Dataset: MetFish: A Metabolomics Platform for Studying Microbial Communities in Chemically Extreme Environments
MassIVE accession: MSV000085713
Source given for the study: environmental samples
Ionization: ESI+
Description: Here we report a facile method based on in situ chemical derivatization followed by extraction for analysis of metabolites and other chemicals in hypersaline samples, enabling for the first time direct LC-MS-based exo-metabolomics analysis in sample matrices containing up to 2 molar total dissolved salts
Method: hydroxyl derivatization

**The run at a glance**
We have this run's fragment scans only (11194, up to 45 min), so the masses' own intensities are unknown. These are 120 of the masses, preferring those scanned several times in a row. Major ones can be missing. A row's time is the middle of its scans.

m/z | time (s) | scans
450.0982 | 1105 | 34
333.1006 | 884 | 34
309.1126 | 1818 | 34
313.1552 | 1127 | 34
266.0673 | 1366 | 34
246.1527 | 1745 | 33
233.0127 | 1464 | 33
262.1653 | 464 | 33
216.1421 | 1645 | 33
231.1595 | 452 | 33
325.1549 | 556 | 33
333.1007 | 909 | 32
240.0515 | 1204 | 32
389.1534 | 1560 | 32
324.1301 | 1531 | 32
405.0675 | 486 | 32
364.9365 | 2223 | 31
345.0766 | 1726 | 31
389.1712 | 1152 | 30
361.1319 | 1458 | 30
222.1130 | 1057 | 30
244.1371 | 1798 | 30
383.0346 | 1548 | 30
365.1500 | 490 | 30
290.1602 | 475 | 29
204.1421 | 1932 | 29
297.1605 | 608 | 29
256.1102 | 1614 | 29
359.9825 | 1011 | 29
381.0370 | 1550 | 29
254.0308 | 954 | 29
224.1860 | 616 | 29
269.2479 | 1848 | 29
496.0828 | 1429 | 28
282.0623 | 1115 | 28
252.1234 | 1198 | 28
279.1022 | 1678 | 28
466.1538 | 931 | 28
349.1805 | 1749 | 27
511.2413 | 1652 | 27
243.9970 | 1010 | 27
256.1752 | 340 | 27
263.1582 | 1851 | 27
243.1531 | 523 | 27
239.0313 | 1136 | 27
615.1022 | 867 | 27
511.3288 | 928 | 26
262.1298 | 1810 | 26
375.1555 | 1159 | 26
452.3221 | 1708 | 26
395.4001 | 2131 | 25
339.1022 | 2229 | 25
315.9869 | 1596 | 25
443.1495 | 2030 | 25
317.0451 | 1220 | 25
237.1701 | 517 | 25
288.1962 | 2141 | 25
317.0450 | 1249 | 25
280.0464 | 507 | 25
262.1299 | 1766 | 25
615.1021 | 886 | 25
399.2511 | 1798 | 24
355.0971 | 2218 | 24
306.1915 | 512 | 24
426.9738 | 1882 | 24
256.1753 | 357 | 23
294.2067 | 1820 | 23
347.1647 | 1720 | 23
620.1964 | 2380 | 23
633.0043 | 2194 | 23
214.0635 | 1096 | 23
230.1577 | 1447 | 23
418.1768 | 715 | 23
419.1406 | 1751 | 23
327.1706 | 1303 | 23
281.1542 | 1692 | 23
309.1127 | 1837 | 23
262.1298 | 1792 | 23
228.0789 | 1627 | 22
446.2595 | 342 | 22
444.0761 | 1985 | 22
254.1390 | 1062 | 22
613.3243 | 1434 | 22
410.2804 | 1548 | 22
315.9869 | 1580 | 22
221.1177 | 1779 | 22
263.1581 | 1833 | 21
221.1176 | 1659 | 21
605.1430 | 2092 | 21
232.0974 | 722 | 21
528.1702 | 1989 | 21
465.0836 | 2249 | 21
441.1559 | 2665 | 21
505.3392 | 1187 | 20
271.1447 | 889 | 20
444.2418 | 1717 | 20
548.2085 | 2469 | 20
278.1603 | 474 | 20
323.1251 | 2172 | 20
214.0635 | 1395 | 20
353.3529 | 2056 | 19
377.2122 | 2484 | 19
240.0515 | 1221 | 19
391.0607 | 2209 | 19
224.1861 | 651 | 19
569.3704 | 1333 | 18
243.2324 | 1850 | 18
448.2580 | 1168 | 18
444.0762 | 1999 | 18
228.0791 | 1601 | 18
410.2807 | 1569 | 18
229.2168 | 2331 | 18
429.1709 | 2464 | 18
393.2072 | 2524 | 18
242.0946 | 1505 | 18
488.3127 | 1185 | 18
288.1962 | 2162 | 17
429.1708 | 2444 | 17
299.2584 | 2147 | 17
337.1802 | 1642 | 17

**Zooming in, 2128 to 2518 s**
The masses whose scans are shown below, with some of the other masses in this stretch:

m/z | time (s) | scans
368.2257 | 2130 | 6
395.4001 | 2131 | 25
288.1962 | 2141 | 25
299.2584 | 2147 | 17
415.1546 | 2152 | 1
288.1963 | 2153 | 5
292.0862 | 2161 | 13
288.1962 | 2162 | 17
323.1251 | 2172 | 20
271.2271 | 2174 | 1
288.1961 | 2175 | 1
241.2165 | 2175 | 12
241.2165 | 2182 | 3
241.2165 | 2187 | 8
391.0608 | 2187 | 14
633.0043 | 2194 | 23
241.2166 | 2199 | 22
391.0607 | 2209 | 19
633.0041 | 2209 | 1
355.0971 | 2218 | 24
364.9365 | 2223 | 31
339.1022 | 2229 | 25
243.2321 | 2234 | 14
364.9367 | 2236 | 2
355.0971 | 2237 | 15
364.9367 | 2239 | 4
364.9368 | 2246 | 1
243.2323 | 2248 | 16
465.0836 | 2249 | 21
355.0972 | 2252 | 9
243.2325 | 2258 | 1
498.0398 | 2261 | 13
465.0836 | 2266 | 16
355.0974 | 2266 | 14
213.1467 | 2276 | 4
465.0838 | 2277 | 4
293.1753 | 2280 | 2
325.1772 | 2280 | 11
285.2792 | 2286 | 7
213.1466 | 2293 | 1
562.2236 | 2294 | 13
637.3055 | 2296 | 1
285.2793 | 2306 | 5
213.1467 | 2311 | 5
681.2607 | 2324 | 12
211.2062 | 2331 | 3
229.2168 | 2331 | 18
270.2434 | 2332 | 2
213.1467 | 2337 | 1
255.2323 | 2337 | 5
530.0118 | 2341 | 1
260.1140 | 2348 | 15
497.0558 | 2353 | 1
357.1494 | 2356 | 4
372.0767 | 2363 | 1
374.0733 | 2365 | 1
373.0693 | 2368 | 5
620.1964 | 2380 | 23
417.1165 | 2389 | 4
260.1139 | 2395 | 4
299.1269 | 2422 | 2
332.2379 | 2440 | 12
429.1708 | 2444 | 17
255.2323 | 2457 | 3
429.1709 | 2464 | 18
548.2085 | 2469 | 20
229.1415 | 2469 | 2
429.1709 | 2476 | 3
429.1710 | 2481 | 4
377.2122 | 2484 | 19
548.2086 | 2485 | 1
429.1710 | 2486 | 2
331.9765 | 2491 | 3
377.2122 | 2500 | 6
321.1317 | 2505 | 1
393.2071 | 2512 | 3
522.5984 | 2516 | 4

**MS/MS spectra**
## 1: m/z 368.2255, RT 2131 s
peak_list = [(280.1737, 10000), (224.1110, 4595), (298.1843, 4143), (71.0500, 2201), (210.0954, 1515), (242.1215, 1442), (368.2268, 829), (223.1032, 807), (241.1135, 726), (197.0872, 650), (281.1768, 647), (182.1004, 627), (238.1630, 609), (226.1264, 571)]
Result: Ranked ion formulas (unconfirmed): C20H34NO3S+ 0.51. Top candidate: [M+H]+ of C20H33NO3S. Under C20H34NO3S+: fragment formulas: 298.1843 C16H28NO2S+, 280.1737 C16H26NOS+, 242.1215 C12H20NO2S+, 238.1630 C14H24NS+, 224.1110 C12H18NOS+, 210.0954 C11H16NOS+, 182.1004 C10H16NS+, 71.0500 C4H7O+. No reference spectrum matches.

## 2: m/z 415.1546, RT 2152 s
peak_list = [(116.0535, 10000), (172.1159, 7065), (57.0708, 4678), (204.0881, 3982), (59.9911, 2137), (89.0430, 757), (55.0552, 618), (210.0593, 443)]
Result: Small ions: 57.0708 C4H9+. Ranked ion formulas (unconfirmed): C18H27N2O7S+ 0.25. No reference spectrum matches.

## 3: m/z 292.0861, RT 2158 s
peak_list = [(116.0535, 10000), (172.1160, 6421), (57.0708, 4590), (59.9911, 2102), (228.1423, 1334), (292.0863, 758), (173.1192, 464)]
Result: Losses from the precursor: C6H8O6 to 116.0535. Small ions: 57.0708 C4H9+. Ranked ion formulas (unconfirmed): C11H18NO6S+ 0.35. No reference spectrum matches.

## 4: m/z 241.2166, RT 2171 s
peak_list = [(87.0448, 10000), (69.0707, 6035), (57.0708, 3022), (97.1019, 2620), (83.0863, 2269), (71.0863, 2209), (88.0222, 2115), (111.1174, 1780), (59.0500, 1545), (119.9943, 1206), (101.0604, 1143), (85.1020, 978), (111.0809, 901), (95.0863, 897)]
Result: C15H29O2+; most likely C15H28O2 as [M+H]+. No structure assigned.
Assigned peaks:
- 111.1174 = C8H15+ (C7H14O2 lost)
- 111.0809 = C7H11O+ (C8H18O lost)
- 101.0604 = C5H9O2+ (C10H20 lost)
- 97.1019 = C7H13+ (C8H16O2 lost)
- 95.0863 = C7H11+ (C8H18O2 lost)
- 87.0448 = C4H7O2+ (C11H22 lost)
- 85.1020 = C6H13+ (C9H16O2 lost)
- 83.0863 = C6H11+ (C9H18O2 lost)
- 71.0863 = C5H11+ (C10H18O2 lost)
- 69.0707 = C5H9+ (C10H20O2 lost)
- 59.0500 = C3H7O+ (C12H22O lost)
- 57.0708 = C4H9+ (C11H20O2 lost)

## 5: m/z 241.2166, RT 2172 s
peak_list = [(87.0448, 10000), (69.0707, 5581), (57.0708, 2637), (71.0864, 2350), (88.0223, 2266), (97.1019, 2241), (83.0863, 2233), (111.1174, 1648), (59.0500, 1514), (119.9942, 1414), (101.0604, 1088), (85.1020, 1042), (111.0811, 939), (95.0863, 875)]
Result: C15H29O2+; most likely C15H28O2 as [M+H]+. No structure assigned.
Assigned peaks:
- 111.1174 = C8H15+ (C7H14O2 lost)
- 111.0811 = C7H11O+ (C8H18O lost)
- 101.0604 = C5H9O2+ (C10H20 lost)
- 97.1019 = C7H13+ (C8H16O2 lost)
- 95.0863 = C7H11+ (C8H18O2 lost)
- 87.0448 = C4H7O2+ (C11H22 lost)
- 85.1020 = C6H13+ (C9H16O2 lost)
- 83.0863 = C6H11+ (C9H18O2 lost)
- 71.0864 = C5H11+ (C10H18O2 lost)
- 69.0707 = C5H9+ (C10H20O2 lost)
- 59.0500 = C3H7O+ (C12H22O lost)
- 57.0708 = C4H9+ (C11H20O2 lost)

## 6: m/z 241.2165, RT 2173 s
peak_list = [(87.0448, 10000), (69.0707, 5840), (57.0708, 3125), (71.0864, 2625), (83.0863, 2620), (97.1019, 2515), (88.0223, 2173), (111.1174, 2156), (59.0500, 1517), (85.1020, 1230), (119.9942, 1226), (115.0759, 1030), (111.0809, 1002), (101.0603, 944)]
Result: C15H29O2+; most likely C15H28O2 as [M+H]+. No structure assigned.
Assigned peaks:
- 115.0759 = C6H11O2+ (C9H18 lost)
- 111.1174 = C8H15+ (C7H14O2 lost)
- 111.0809 = C7H11O+ (C8H18O lost)
- 101.0603 = C5H9O2+ (C10H20 lost)
- 97.1019 = C7H13+ (C8H16O2 lost)
- 87.0448 = C4H7O2+ (C11H22 lost)
- 85.1020 = C6H13+ (C9H16O2 lost)
- 83.0863 = C6H11+ (C9H18O2 lost)
- 71.0864 = C5H11+ (C10H18O2 lost)
- 69.0707 = C5H9+ (C10H20O2 lost)
- 59.0500 = C3H7O+ (C12H22O lost)
- 57.0708 = C4H9+ (C11H20O2 lost)

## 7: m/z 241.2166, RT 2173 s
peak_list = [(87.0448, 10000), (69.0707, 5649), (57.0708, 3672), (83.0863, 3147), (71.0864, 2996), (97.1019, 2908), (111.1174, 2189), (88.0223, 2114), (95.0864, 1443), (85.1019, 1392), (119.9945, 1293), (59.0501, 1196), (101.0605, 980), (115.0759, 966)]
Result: C15H29O2+; most likely C15H28O2 as [M+H]+. No structure assigned.
Assigned peaks:
- 115.0759 = C6H11O2+ (C9H18 lost)
- 111.1174 = C8H15+ (C7H14O2 lost)
- 101.0605 = C5H9O2+ (C10H20 lost)
- 97.1019 = C7H13+ (C8H16O2 lost)
- 95.0864 = C7H11+ (C8H18O2 lost)
- 87.0448 = C4H7O2+ (C11H22 lost)
- 85.1019 = C6H13+ (C9H16O2 lost)
- 83.0863 = C6H11+ (C9H18O2 lost)
- 71.0864 = C5H11+ (C10H18O2 lost)
- 69.0707 = C5H9+ (C10H20O2 lost)
- 59.0501 = C3H7O+ (C12H22O lost)
- 57.0708 = C4H9+ (C11H20O2 lost)

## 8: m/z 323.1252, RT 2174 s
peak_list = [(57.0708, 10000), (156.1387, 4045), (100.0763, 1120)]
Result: Ion formula probably C16H23N2OS2+.
Assigned peaks:
- 156.1387 = C9H18NO+ (C7H5NS2 lost)
- 100.0763 = C5H10NO+
- 57.0708 = C4H9+
Possible structures for C16H22N2OS2 [M+H]+ (probability):
- CCCCN(CCCC)C(=O)Sc1nc2ccccc2s1 (in silico) (0.11)
- CC(C)CN(CC(C)C)C(=O)Sc1nc2ccccc2s1 (in silico) (0.03)
- something else (0.86)

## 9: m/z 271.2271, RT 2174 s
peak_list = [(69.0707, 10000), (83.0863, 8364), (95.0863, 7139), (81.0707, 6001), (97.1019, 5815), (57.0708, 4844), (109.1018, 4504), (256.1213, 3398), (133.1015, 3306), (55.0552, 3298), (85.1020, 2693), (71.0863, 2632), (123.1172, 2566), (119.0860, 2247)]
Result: C16H31O3+; most likely C16H30O3 as [M+H]+. No structure assigned. Class: Fatty Acyls.
Assigned peaks:
- 133.1015 = C10H13+
- 123.1172 = C9H15+ (C7H16O3 lost)
- 119.0860 = C9H11+
- 109.1018 = C8H13+ (C8H18O3 lost)
- 97.1019 = C7H13+ (C9H18O3 lost)
- 95.0863 = C7H11+ (C9H20O3 lost)
- 85.1020 = C6H13+ (C10H18O3 lost)
- 83.0863 = C6H11+ (C10H20O3 lost)
- 81.0707 = C6H9+ (C10H22O3 lost)
- 71.0863 = C5H11+
- 69.0707 = C5H9+
- 57.0708 = C4H9+
- 55.0552 = C4H7+

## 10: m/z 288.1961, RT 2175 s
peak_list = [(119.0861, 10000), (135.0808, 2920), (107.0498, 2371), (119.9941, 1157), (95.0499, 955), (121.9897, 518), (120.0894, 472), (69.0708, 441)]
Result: C18H26NO2+; most likely C18H22O2 as [M+NH4]+. No structure assigned. Class: Benzene and substituted derivatives.
Assigned peaks:
- 135.0808 = C9H11O+ (C9H15NO lost)
- 119.0861 = C9H11+ (C9H15NO2 lost)
- 107.0498 = C7H7O+ (C11H19NO lost)
- 95.0499 = C6H7O+ (C12H19NO lost)
- 69.0708 = C5H9+
Possible structures for C18H22O2 [M+NH4]+ (probability):
- Dicumyl peroxide, CC(C)(OOC(C)(C)c1ccccc1)c1ccccc1 (0.10)
- something else (0.90)

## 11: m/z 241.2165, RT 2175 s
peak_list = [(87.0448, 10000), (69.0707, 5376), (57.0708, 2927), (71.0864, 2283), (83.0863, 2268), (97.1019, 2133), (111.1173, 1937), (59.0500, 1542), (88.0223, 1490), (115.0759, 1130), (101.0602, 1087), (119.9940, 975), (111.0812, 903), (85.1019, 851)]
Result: C15H29O2+; most likely C15H28O2 as [M+H]+. No structure assigned.
Assigned peaks:
- 115.0759 = C6H11O2+ (C9H18 lost)
- 111.1173 = C8H15+ (C7H14O2 lost)
- 111.0812 = C7H11O+ (C8H18O lost)
- 101.0602 = C5H9O2+ (C10H20 lost)
- 97.1019 = C7H13+ (C8H16O2 lost)
- 87.0448 = C4H7O2+ (C11H22 lost)
- 85.1019 = C6H13+ (C9H16O2 lost)
- 83.0863 = C6H11+ (C9H18O2 lost)
- 71.0864 = C5H11+ (C10H18O2 lost)
- 69.0707 = C5H9+ (C10H20O2 lost)
- 59.0500 = C3H7O+ (C12H22O lost)
- 57.0708 = C4H9+ (C11H20O2 lost)

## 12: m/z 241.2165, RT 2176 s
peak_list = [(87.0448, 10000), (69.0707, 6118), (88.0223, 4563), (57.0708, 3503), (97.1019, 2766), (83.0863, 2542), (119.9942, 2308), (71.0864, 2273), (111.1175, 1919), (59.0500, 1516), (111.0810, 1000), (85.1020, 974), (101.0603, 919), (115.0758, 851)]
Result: C15H29O2+; most likely C15H28O2 as [M+H]+. No structure assigned.
Assigned peaks:
- 115.0758 = C6H11O2+ (C9H18 lost)
- 111.1175 = C8H15+ (C7H14O2 lost)
- 111.0810 = C7H11O+ (C8H18O lost)
- 101.0603 = C5H9O2+ (C10H20 lost)
- 97.1019 = C7H13+ (C8H16O2 lost)
- 87.0448 = C4H7O2+ (C11H22 lost)
- 85.1020 = C6H13+ (C9H16O2 lost)
- 83.0863 = C6H11+ (C9H18O2 lost)
- 71.0864 = C5H11+ (C10H18O2 lost)
- 69.0707 = C5H9+ (C10H20O2 lost)
- 59.0500 = C3H7O+ (C12H22O lost)
- 57.0708 = C4H9+ (C11H20O2 lost)

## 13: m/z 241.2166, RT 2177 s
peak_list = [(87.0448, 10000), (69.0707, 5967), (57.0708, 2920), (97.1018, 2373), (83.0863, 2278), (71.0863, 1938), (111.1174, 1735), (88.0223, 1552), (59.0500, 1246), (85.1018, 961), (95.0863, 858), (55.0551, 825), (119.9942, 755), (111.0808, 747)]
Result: C15H29O2+; most likely C15H28O2 as [M+H]+. No structure assigned.
Assigned peaks:
- 111.1174 = C8H15+ (C7H14O2 lost)
- 111.0808 = C7H11O+ (C8H18O lost)
- 97.1018 = C7H13+ (C8H16O2 lost)
- 95.0863 = C7H11+ (C8H18O2 lost)
- 87.0448 = C4H7O2+ (C11H22 lost)
- 85.1018 = C6H13+ (C9H16O2 lost)
- 83.0863 = C6H11+ (C9H18O2 lost)
- 71.0863 = C5H11+ (C10H18O2 lost)
- 69.0707 = C5H9+ (C10H20O2 lost)
- 59.0500 = C3H7O+ (C12H22O lost)
- 57.0708 = C4H9+ (C11H20O2 lost)
- 55.0551 = C4H7+ (C11H22O2 lost)

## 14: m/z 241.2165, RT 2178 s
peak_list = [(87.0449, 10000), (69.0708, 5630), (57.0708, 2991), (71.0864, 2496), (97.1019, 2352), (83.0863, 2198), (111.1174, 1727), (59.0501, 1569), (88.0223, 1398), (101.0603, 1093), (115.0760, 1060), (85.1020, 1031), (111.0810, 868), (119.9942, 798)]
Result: C15H29O2+; most likely C15H28O2 as [M+H]+. No structure assigned.
Assigned peaks:
- 115.0760 = C6H11O2+ (C9H18 lost)
- 111.1174 = C8H15+ (C7H14O2 lost)
- 111.0810 = C7H11O+ (C8H18O lost)
- 101.0603 = C5H9O2+ (C10H20 lost)
- 97.1019 = C7H13+ (C8H16O2 lost)
- 87.0449 = C4H7O2+ (C11H22 lost)
- 85.1020 = C6H13+ (C9H16O2 lost)
- 83.0863 = C6H11+ (C9H18O2 lost)
- 71.0864 = C5H11+ (C10H18O2 lost)
- 69.0708 = C5H9+ (C10H20O2 lost)
- 59.0501 = C3H7O+ (C12H22O lost)
- 57.0708 = C4H9+ (C11H20O2 lost)

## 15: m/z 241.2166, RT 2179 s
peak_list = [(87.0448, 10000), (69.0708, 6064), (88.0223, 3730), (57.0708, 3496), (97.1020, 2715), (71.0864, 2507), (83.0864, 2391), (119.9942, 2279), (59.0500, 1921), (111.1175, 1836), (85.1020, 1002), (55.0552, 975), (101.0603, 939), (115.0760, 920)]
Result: C15H29O2+; most likely C15H28O2 as [M+H]+. No structure assigned.
Assigned peaks:
- 115.0760 = C6H11O2+ (C9H18 lost)
- 111.1175 = C8H15+ (C7H14O2 lost)
- 101.0603 = C5H9O2+ (C10H20 lost)
- 97.1020 = C7H13+ (C8H16O2 lost)
- 87.0448 = C4H7O2+ (C11H22 lost)
- 85.1020 = C6H13+ (C9H16O2 lost)
- 83.0864 = C6H11+ (C9H18O2 lost)
- 71.0864 = C5H11+ (C10H18O2 lost)
- 69.0708 = C5H9+ (C10H20O2 lost)
- 59.0500 = C3H7O+ (C12H22O lost)
- 57.0708 = C4H9+ (C11H20O2 lost)
- 55.0552 = C4H7+ (C11H22O2 lost)

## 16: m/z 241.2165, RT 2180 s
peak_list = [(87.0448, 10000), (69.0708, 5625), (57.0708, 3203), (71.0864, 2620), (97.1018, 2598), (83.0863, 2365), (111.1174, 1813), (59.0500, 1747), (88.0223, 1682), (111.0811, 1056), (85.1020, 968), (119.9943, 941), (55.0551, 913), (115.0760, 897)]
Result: Composition C15H29O2+; not identified further.
Assigned peaks:
- 115.0760 = C6H11O2+ (C9H18 lost)
- 111.1174 = C8H15+ (C7H14O2 lost)
- 111.0811 = C7H11O+ (C8H18O lost)
- 97.1018 = C7H13+ (C8H16O2 lost)
- 87.0448 = C4H7O2+ (C11H22 lost)
- 85.1020 = C6H13+ (C9H16O2 lost)
- 83.0863 = C6H11+ (C9H18O2 lost)
- 71.0864 = C5H11+ (C10H18O2 lost)
- 69.0708 = C5H9+ (C10H20O2 lost)
- 59.0500 = C3H7O+ (C12H22O lost)
- 57.0708 = C4H9+ (C11H20O2 lost)
- 55.0551 = C4H7+ (C11H22O2 lost)

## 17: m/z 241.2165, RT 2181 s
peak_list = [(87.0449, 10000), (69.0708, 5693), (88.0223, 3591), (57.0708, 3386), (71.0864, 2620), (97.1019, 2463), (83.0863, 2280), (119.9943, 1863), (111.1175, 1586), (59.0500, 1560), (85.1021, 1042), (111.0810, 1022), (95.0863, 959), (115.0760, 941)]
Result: C15H29O2+; most likely C15H28O2 as [M+H]+. No structure assigned.
Assigned peaks:
- 115.0760 = C6H11O2+ (C9H18 lost)
- 111.1175 = C8H15+ (C7H14O2 lost)
- 111.0810 = C7H11O+ (C8H18O lost)
- 97.1019 = C7H13+ (C8H16O2 lost)
- 95.0863 = C7H11+ (C8H18O2 lost)
- 87.0449 = C4H7O2+ (C11H22 lost)
- 85.1021 = C6H13+ (C9H16O2 lost)
- 83.0863 = C6H11+ (C9H18O2 lost)
- 71.0864 = C5H11+ (C10H18O2 lost)
- 69.0708 = C5H9+ (C10H20O2 lost)
- 59.0500 = C3H7O+ (C12H22O lost)
- 57.0708 = C4H9+ (C11H20O2 lost)

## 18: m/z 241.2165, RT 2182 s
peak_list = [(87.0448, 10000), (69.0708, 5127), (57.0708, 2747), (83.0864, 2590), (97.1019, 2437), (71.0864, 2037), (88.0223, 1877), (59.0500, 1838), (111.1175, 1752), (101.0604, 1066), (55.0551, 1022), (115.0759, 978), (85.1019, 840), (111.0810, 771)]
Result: C15H29O2+; most likely C15H28O2 as [M+H]+. No structure assigned.
Assigned peaks:
- 115.0759 = C6H11O2+ (C9H18 lost)
- 111.1175 = C8H15+ (C7H14O2 lost)
- 111.0810 = C7H11O+ (C8H18O lost)
- 101.0604 = C5H9O2+ (C10H20 lost)
- 97.1019 = C7H13+ (C8H16O2 lost)
- 87.0448 = C4H7O2+ (C11H22 lost)
- 85.1019 = C6H13+ (C9H16O2 lost)
- 83.0864 = C6H11+ (C9H18O2 lost)
- 71.0864 = C5H11+ (C10H18O2 lost)
- 69.0708 = C5H9+ (C10H20O2 lost)
- 59.0500 = C3H7O+ (C12H22O lost)
- 57.0708 = C4H9+ (C11H20O2 lost)
- 55.0551 = C4H7+ (C11H22O2 lost)

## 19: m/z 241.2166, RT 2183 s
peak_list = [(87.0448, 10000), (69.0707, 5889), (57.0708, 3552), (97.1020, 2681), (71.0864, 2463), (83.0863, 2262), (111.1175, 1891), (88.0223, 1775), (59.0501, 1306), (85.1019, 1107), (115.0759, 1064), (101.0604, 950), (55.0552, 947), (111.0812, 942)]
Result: C15H29O2+; most likely C15H28O2 as [M+H]+. No structure assigned.
Assigned peaks:
- 115.0759 = C6H11O2+ (C9H18 lost)
- 111.1175 = C8H15+ (C7H14O2 lost)
- 111.0812 = C7H11O+ (C8H18O lost)
- 101.0604 = C5H9O2+ (C10H20 lost)
- 97.1020 = C7H13+ (C8H16O2 lost)
- 87.0448 = C4H7O2+ (C11H22 lost)
- 85.1019 = C6H13+ (C9H16O2 lost)
- 83.0863 = C6H11+ (C9H18O2 lost)
- 71.0864 = C5H11+ (C10H18O2 lost)
- 69.0707 = C5H9+ (C10H20O2 lost)
- 59.0501 = C3H7O+ (C12H22O lost)
- 57.0708 = C4H9+ (C11H20O2 lost)
- 55.0552 = C4H7+ (C11H22O2 lost)

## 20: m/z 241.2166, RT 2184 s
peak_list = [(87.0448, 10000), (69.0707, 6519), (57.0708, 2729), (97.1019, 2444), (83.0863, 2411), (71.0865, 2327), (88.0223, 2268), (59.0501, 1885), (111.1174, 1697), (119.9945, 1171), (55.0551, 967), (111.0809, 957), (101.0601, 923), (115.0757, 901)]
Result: C15H29O2+; most likely C15H28O2 as [M+H]+. No structure assigned.
Assigned peaks:
- 115.0757 = C6H11O2+ (C9H18 lost)
- 111.1174 = C8H15+ (C7H14O2 lost)
- 111.0809 = C7H11O+ (C8H18O lost)
- 101.0601 = C5H9O2+ (C10H20 lost)
- 97.1019 = C7H13+ (C8H16O2 lost)
- 87.0448 = C4H7O2+ (C11H22 lost)
- 83.0863 = C6H11+ (C9H18O2 lost)
- 71.0865 = C5H11+ (C10H18O2 lost)
- 69.0707 = C5H9+ (C10H20O2 lost)
- 59.0501 = C3H7O+ (C12H22O lost)
- 57.0708 = C4H9+ (C11H20O2 lost)
- 55.0551 = C4H7+ (C11H22O2 lost)

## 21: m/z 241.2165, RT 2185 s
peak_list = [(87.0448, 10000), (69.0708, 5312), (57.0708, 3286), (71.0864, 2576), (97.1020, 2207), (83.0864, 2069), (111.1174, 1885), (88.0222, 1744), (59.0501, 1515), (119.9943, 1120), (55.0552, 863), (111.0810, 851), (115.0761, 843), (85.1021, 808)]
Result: C15H29O2+; most likely C15H28O2 as [M+H]+. No structure assigned.
Assigned peaks:
- 115.0761 = C6H11O2+ (C9H18 lost)
- 111.1174 = C8H15+ (C7H14O2 lost)
- 111.0810 = C7H11O+ (C8H18O lost)
- 97.1020 = C7H13+ (C8H16O2 lost)
- 87.0448 = C4H7O2+ (C11H22 lost)
- 85.1021 = C6H13+ (C9H16O2 lost)
- 83.0864 = C6H11+ (C9H18O2 lost)
- 71.0864 = C5H11+ (C10H18O2 lost)
- 69.0708 = C5H9+ (C10H20O2 lost)
- 59.0501 = C3H7O+ (C12H22O lost)
- 57.0708 = C4H9+ (C11H20O2 lost)
- 55.0552 = C4H7+ (C11H22O2 lost)

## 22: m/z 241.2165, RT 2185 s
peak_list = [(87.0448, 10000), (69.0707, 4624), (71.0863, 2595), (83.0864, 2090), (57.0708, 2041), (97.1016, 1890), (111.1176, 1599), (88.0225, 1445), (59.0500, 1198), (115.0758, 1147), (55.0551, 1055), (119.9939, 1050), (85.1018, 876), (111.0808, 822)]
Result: C15H29O2+; most likely C15H28O2 as [M+H]+. No structure assigned.
Assigned peaks:
- 115.0758 = C6H11O2+ (C9H18 lost)
- 111.1176 = C8H15+ (C7H14O2 lost)
- 111.0808 = C7H11O+ (C8H18O lost)
- 97.1016 = C7H13+ (C8H16O2 lost)
- 87.0448 = C4H7O2+ (C11H22 lost)
- 85.1018 = C6H13+ (C9H16O2 lost)
- 83.0864 = C6H11+ (C9H18O2 lost)
- 71.0863 = C5H11+ (C10H18O2 lost)
- 69.0707 = C5H9+ (C10H20O2 lost)
- 59.0500 = C3H7O+ (C12H22O lost)
- 57.0708 = C4H9+ (C11H20O2 lost)
- 55.0551 = C4H7+ (C11H22O2 lost)

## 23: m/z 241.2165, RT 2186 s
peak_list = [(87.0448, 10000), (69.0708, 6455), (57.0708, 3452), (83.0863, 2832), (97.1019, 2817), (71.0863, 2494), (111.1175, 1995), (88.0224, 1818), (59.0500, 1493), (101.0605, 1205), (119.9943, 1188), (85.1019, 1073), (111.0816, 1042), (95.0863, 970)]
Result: C15H29O2+; most likely C15H28O2 as [M+H]+. No structure assigned.
Assigned peaks:
- 111.1175 = C8H15+ (C7H14O2 lost)
- 111.0816 = C7H11O+ (C8H18O lost)
- 101.0605 = C5H9O2+ (C10H20 lost)
- 97.1019 = C7H13+ (C8H16O2 lost)
- 95.0863 = C7H11+ (C8H18O2 lost)
- 87.0448 = C4H7O2+ (C11H22 lost)
- 85.1019 = C6H13+ (C9H16O2 lost)
- 83.0863 = C6H11+ (C9H18O2 lost)
- 71.0863 = C5H11+ (C10H18O2 lost)
- 69.0708 = C5H9+ (C10H20O2 lost)
- 59.0500 = C3H7O+ (C12H22O lost)
- 57.0708 = C4H9+ (C11H20O2 lost)

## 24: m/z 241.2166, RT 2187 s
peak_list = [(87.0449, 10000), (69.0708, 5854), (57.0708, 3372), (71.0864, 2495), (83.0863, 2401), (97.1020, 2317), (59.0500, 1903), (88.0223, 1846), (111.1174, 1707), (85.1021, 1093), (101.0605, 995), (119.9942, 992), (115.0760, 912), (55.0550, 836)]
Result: C15H29O2+; most likely C15H28O2 as [M+H]+. No structure assigned.
Assigned peaks:
- 115.0760 = C6H11O2+ (C9H18 lost)
- 111.1174 = C8H15+ (C7H14O2 lost)
- 101.0605 = C5H9O2+ (C10H20 lost)
- 97.1020 = C7H13+ (C8H16O2 lost)
- 87.0449 = C4H7O2+ (C11H22 lost)
- 85.1021 = C6H13+ (C9H16O2 lost)
- 83.0863 = C6H11+ (C9H18O2 lost)
- 71.0864 = C5H11+ (C10H18O2 lost)
- 69.0708 = C5H9+ (C10H20O2 lost)
- 59.0500 = C3H7O+ (C12H22O lost)
- 57.0708 = C4H9+ (C11H20O2 lost)
- 55.0550 = C4H7+ (C11H22O2 lost)

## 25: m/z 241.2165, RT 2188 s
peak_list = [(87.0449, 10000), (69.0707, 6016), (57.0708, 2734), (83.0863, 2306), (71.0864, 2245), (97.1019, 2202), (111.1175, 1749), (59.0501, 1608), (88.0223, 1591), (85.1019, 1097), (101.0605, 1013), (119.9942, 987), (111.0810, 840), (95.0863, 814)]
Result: C15H29O2+; most likely C15H28O2 as [M+H]+. No structure assigned.
Assigned peaks:
- 111.1175 = C8H15+ (C7H14O2 lost)
- 111.0810 = C7H11O+ (C8H18O lost)
- 101.0605 = C5H9O2+ (C10H20 lost)
- 97.1019 = C7H13+ (C8H16O2 lost)
- 95.0863 = C7H11+ (C8H18O2 lost)
- 87.0449 = C4H7O2+ (C11H22 lost)
- 85.1019 = C6H13+ (C9H16O2 lost)
- 83.0863 = C6H11+ (C9H18O2 lost)
- 71.0864 = C5H11+ (C10H18O2 lost)
- 69.0707 = C5H9+ (C10H20O2 lost)
- 59.0501 = C3H7O+ (C12H22O lost)
- 57.0708 = C4H9+ (C11H20O2 lost)

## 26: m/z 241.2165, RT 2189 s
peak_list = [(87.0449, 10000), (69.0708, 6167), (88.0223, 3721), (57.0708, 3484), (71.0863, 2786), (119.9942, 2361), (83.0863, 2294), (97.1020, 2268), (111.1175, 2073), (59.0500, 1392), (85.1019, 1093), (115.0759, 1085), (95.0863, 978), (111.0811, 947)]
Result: C15H29O2+; most likely C15H28O2 as [M+H]+. No structure assigned.
Assigned peaks:
- 115.0759 = C6H11O2+ (C9H18 lost)
- 111.1175 = C8H15+ (C7H14O2 lost)
- 111.0811 = C7H11O+ (C8H18O lost)
- 97.1020 = C7H13+ (C8H16O2 lost)
- 95.0863 = C7H11+ (C8H18O2 lost)
- 87.0449 = C4H7O2+ (C11H22 lost)
- 85.1019 = C6H13+ (C9H16O2 lost)
- 83.0863 = C6H11+ (C9H18O2 lost)
- 71.0863 = C5H11+ (C10H18O2 lost)
- 69.0708 = C5H9+ (C10H20O2 lost)
- 59.0500 = C3H7O+ (C12H22O lost)
- 57.0708 = C4H9+ (C11H20O2 lost)

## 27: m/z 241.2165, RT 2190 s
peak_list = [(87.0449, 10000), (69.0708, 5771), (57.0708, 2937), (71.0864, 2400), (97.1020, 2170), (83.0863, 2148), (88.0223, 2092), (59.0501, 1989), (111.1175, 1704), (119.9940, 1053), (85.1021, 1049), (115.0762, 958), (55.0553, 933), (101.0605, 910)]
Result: C15H29O2+; most likely C15H28O2 as [M+H]+. No structure assigned.
Assigned peaks:
- 115.0762 = C6H11O2+ (C9H18 lost)
- 111.1175 = C8H15+ (C7H14O2 lost)
- 101.0605 = C5H9O2+ (C10H20 lost)
- 97.1020 = C7H13+ (C8H16O2 lost)
- 87.0449 = C4H7O2+ (C11H22 lost)
- 85.1021 = C6H13+ (C9H16O2 lost)
- 83.0863 = C6H11+ (C9H18O2 lost)
- 71.0864 = C5H11+ (C10H18O2 lost)
- 69.0708 = C5H9+ (C10H20O2 lost)
- 59.0501 = C3H7O+ (C12H22O lost)
- 57.0708 = C4H9+ (C11H20O2 lost)
- 55.0553 = C4H7+ (C11H22O2 lost)

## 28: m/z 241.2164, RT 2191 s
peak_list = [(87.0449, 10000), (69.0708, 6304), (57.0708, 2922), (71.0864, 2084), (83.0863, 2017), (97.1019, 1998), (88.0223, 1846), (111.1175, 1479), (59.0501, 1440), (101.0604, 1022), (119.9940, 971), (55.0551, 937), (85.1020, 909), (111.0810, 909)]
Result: C15H29O2+; most likely C15H28O2 as [M+H]+. No structure assigned.
Assigned peaks:
- 111.1175 = C8H15+ (C7H14O2 lost)
- 111.0810 = C7H11O+ (C8H18O lost)
- 101.0604 = C5H9O2+ (C10H20 lost)
- 97.1019 = C7H13+ (C8H16O2 lost)
- 87.0449 = C4H7O2+ (C11H22 lost)
- 85.1020 = C6H13+ (C9H16O2 lost)
- 83.0863 = C6H11+ (C9H18O2 lost)
- 71.0864 = C5H11+ (C10H18O2 lost)
- 69.0708 = C5H9+ (C10H20O2 lost)
- 59.0501 = C3H7O+ (C12H22O lost)
- 57.0708 = C4H9+ (C11H20O2 lost)
- 55.0551 = C4H7+ (C11H22O2 lost)

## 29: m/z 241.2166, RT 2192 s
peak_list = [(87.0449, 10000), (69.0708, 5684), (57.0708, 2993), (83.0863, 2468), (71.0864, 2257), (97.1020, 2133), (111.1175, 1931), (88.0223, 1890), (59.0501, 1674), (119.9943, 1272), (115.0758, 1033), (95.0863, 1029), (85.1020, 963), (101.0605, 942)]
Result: C15H29O2+; most likely C15H28O2 as [M+H]+. No structure assigned.
Assigned peaks:
- 115.0758 = C6H11O2+ (C9H18 lost)
- 111.1175 = C8H15+ (C7H14O2 lost)
- 101.0605 = C5H9O2+ (C10H20 lost)
- 97.1020 = C7H13+ (C8H16O2 lost)
- 95.0863 = C7H11+ (C8H18O2 lost)
- 87.0449 = C4H7O2+ (C11H22 lost)
- 85.1020 = C6H13+ (C9H16O2 lost)
- 83.0863 = C6H11+ (C9H18O2 lost)
- 71.0864 = C5H11+ (C10H18O2 lost)
- 69.0708 = C5H9+ (C10H20O2 lost)
- 59.0501 = C3H7O+ (C12H22O lost)
- 57.0708 = C4H9+ (C11H20O2 lost)

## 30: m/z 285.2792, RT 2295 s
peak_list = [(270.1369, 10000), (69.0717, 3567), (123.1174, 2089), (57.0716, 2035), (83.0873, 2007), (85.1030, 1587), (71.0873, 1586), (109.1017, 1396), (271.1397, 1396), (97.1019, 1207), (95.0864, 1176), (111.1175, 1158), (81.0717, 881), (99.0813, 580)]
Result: Composition C18H37O2+; not identified further. A better scan would help confirm this. Much of the strong signal is not assigned to this ion.

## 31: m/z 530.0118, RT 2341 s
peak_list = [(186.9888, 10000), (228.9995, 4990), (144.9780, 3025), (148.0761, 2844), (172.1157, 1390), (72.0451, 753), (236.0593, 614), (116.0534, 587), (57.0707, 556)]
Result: Small ions: 72.0451 C3H6NO+, 57.0707 C4H9+. Formula: undetermined. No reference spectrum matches.

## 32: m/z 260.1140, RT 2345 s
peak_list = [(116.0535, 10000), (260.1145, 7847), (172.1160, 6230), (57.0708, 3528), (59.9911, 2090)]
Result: Ranked ion formulas (unconfirmed): C12H22NOS2+ 0.87. Top candidate: [M+H]+ of C12H21NOS2. Under C12H22NOS2+: assigned product ions: 172.1160 C9H18NS+, 116.0535 C5H10NS+, 59.9911 CH2NS+, 57.0708 C4H9+. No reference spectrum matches.

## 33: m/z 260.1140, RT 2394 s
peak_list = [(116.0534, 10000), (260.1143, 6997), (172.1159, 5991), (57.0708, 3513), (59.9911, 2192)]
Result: Formula C12H21NOS2 ([M+H]+), rings plus double bonds: 3. No structure assigned.
Assigned peaks:
- 260.1143 = C12H22NOS2+ precursor
- 172.1159 = C9H18NS+ (C3H4OS lost)
- 116.0534 = C5H10NS+ (C7H12OS lost)
- 59.9911 = CH2NS+
- 57.0708 = C4H9+

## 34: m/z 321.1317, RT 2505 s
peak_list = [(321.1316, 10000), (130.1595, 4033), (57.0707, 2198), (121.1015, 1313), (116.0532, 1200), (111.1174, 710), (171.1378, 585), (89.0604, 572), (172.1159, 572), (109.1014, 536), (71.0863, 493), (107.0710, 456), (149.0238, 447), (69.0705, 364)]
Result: Small ions: 130.1595 C8H20N+, 121.1015 C9H13+, 111.1174 C8H15+, 109.1014 C8H13+, 107.0710 C4H11O3+, 89.0604 C4H9O2+, 71.0863 C5H11+, 69.0705 C5H9+, 57.0707 C4H9+. Formula: undetermined. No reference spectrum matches.

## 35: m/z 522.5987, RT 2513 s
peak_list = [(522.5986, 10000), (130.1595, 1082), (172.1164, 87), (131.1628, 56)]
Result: Composition C36H76N+; not identified further. Class: Organonitrogen compounds.
Assigned peaks:
- 522.5986 = C36H76N+ precursor
- 130.1595 = C8H20N+

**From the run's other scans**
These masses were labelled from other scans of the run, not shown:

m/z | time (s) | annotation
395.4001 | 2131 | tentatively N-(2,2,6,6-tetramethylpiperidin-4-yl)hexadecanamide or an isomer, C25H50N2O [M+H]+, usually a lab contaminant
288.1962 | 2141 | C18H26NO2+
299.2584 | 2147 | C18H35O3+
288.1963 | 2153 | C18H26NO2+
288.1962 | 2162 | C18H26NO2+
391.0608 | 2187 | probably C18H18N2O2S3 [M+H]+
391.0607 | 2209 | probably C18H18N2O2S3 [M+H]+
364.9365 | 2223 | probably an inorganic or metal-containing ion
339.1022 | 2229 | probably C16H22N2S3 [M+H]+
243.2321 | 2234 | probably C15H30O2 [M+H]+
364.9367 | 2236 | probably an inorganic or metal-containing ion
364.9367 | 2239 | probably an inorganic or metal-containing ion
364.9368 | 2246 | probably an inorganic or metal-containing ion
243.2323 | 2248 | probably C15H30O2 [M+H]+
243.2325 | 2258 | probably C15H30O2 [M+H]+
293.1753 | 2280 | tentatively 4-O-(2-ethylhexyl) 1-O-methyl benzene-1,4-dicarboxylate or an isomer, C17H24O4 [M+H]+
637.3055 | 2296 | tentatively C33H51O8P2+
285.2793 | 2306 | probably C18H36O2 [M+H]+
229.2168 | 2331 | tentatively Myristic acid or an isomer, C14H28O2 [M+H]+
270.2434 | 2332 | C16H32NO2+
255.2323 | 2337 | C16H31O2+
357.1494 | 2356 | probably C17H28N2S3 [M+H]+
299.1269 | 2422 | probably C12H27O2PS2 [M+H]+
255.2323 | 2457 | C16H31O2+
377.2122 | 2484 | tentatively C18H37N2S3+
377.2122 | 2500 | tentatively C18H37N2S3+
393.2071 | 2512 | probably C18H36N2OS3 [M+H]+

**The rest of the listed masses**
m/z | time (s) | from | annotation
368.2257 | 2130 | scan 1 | unassigned
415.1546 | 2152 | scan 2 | unassigned
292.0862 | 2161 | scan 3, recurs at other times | unassigned (perhaps background, or a peak's tail)
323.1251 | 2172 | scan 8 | tentatively C16H23N2OS2+
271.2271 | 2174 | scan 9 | probably C16H30O3 [M+H]+
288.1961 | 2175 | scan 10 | probably C18H22O2 [M+NH4]+
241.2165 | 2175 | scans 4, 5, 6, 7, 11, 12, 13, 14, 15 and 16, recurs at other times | probably C15H28O2 [M+H]+ (perhaps background, or a peak's tail)
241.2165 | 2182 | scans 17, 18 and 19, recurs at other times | probably C15H28O2 [M+H]+ (perhaps background, or a peak's tail)
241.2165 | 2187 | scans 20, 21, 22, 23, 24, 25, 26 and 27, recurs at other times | probably C15H28O2 [M+H]+ (perhaps background, or a peak's tail)
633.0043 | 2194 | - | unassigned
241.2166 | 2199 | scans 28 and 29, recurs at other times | probably C15H28O2 [M+H]+ (perhaps background, or a peak's tail)
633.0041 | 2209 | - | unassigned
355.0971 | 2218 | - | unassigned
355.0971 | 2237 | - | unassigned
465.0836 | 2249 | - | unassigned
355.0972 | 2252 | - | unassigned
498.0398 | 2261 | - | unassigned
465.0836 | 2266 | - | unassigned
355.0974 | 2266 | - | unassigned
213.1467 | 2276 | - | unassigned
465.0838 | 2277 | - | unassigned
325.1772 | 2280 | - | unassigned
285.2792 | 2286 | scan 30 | probably C18H37O2+ (the spectrum may be mixed)
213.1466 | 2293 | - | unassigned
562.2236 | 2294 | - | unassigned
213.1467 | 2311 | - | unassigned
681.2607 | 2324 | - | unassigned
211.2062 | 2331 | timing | probably [M+H-H2O]+ of the molecule that gives 229.2168 (tentatively Myristic acid or an isomer)
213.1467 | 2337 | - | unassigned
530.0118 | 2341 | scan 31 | unassigned
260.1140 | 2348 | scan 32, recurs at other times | unassigned (perhaps background, or a peak's tail)
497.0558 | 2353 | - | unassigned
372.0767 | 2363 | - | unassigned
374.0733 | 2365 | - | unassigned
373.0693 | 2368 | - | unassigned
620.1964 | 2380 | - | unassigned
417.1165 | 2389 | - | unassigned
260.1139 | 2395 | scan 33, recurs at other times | probably C12H21NOS2 [M+H]+ (perhaps background, or a peak's tail)
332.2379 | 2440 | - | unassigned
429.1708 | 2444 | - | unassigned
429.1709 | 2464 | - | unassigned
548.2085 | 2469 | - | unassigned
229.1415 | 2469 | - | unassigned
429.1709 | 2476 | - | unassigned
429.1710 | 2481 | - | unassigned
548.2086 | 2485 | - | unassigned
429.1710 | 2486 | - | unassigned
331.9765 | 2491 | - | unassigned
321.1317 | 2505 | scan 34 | unassigned
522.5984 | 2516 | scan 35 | C36H76N+

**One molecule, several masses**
- At 2331 s, 2 masses probably come from one molecule, tentatively Myristic acid or an isomer (C14H28O2): 229.2168 [M+H]+ and 211.2062 [M+H-H2O]+.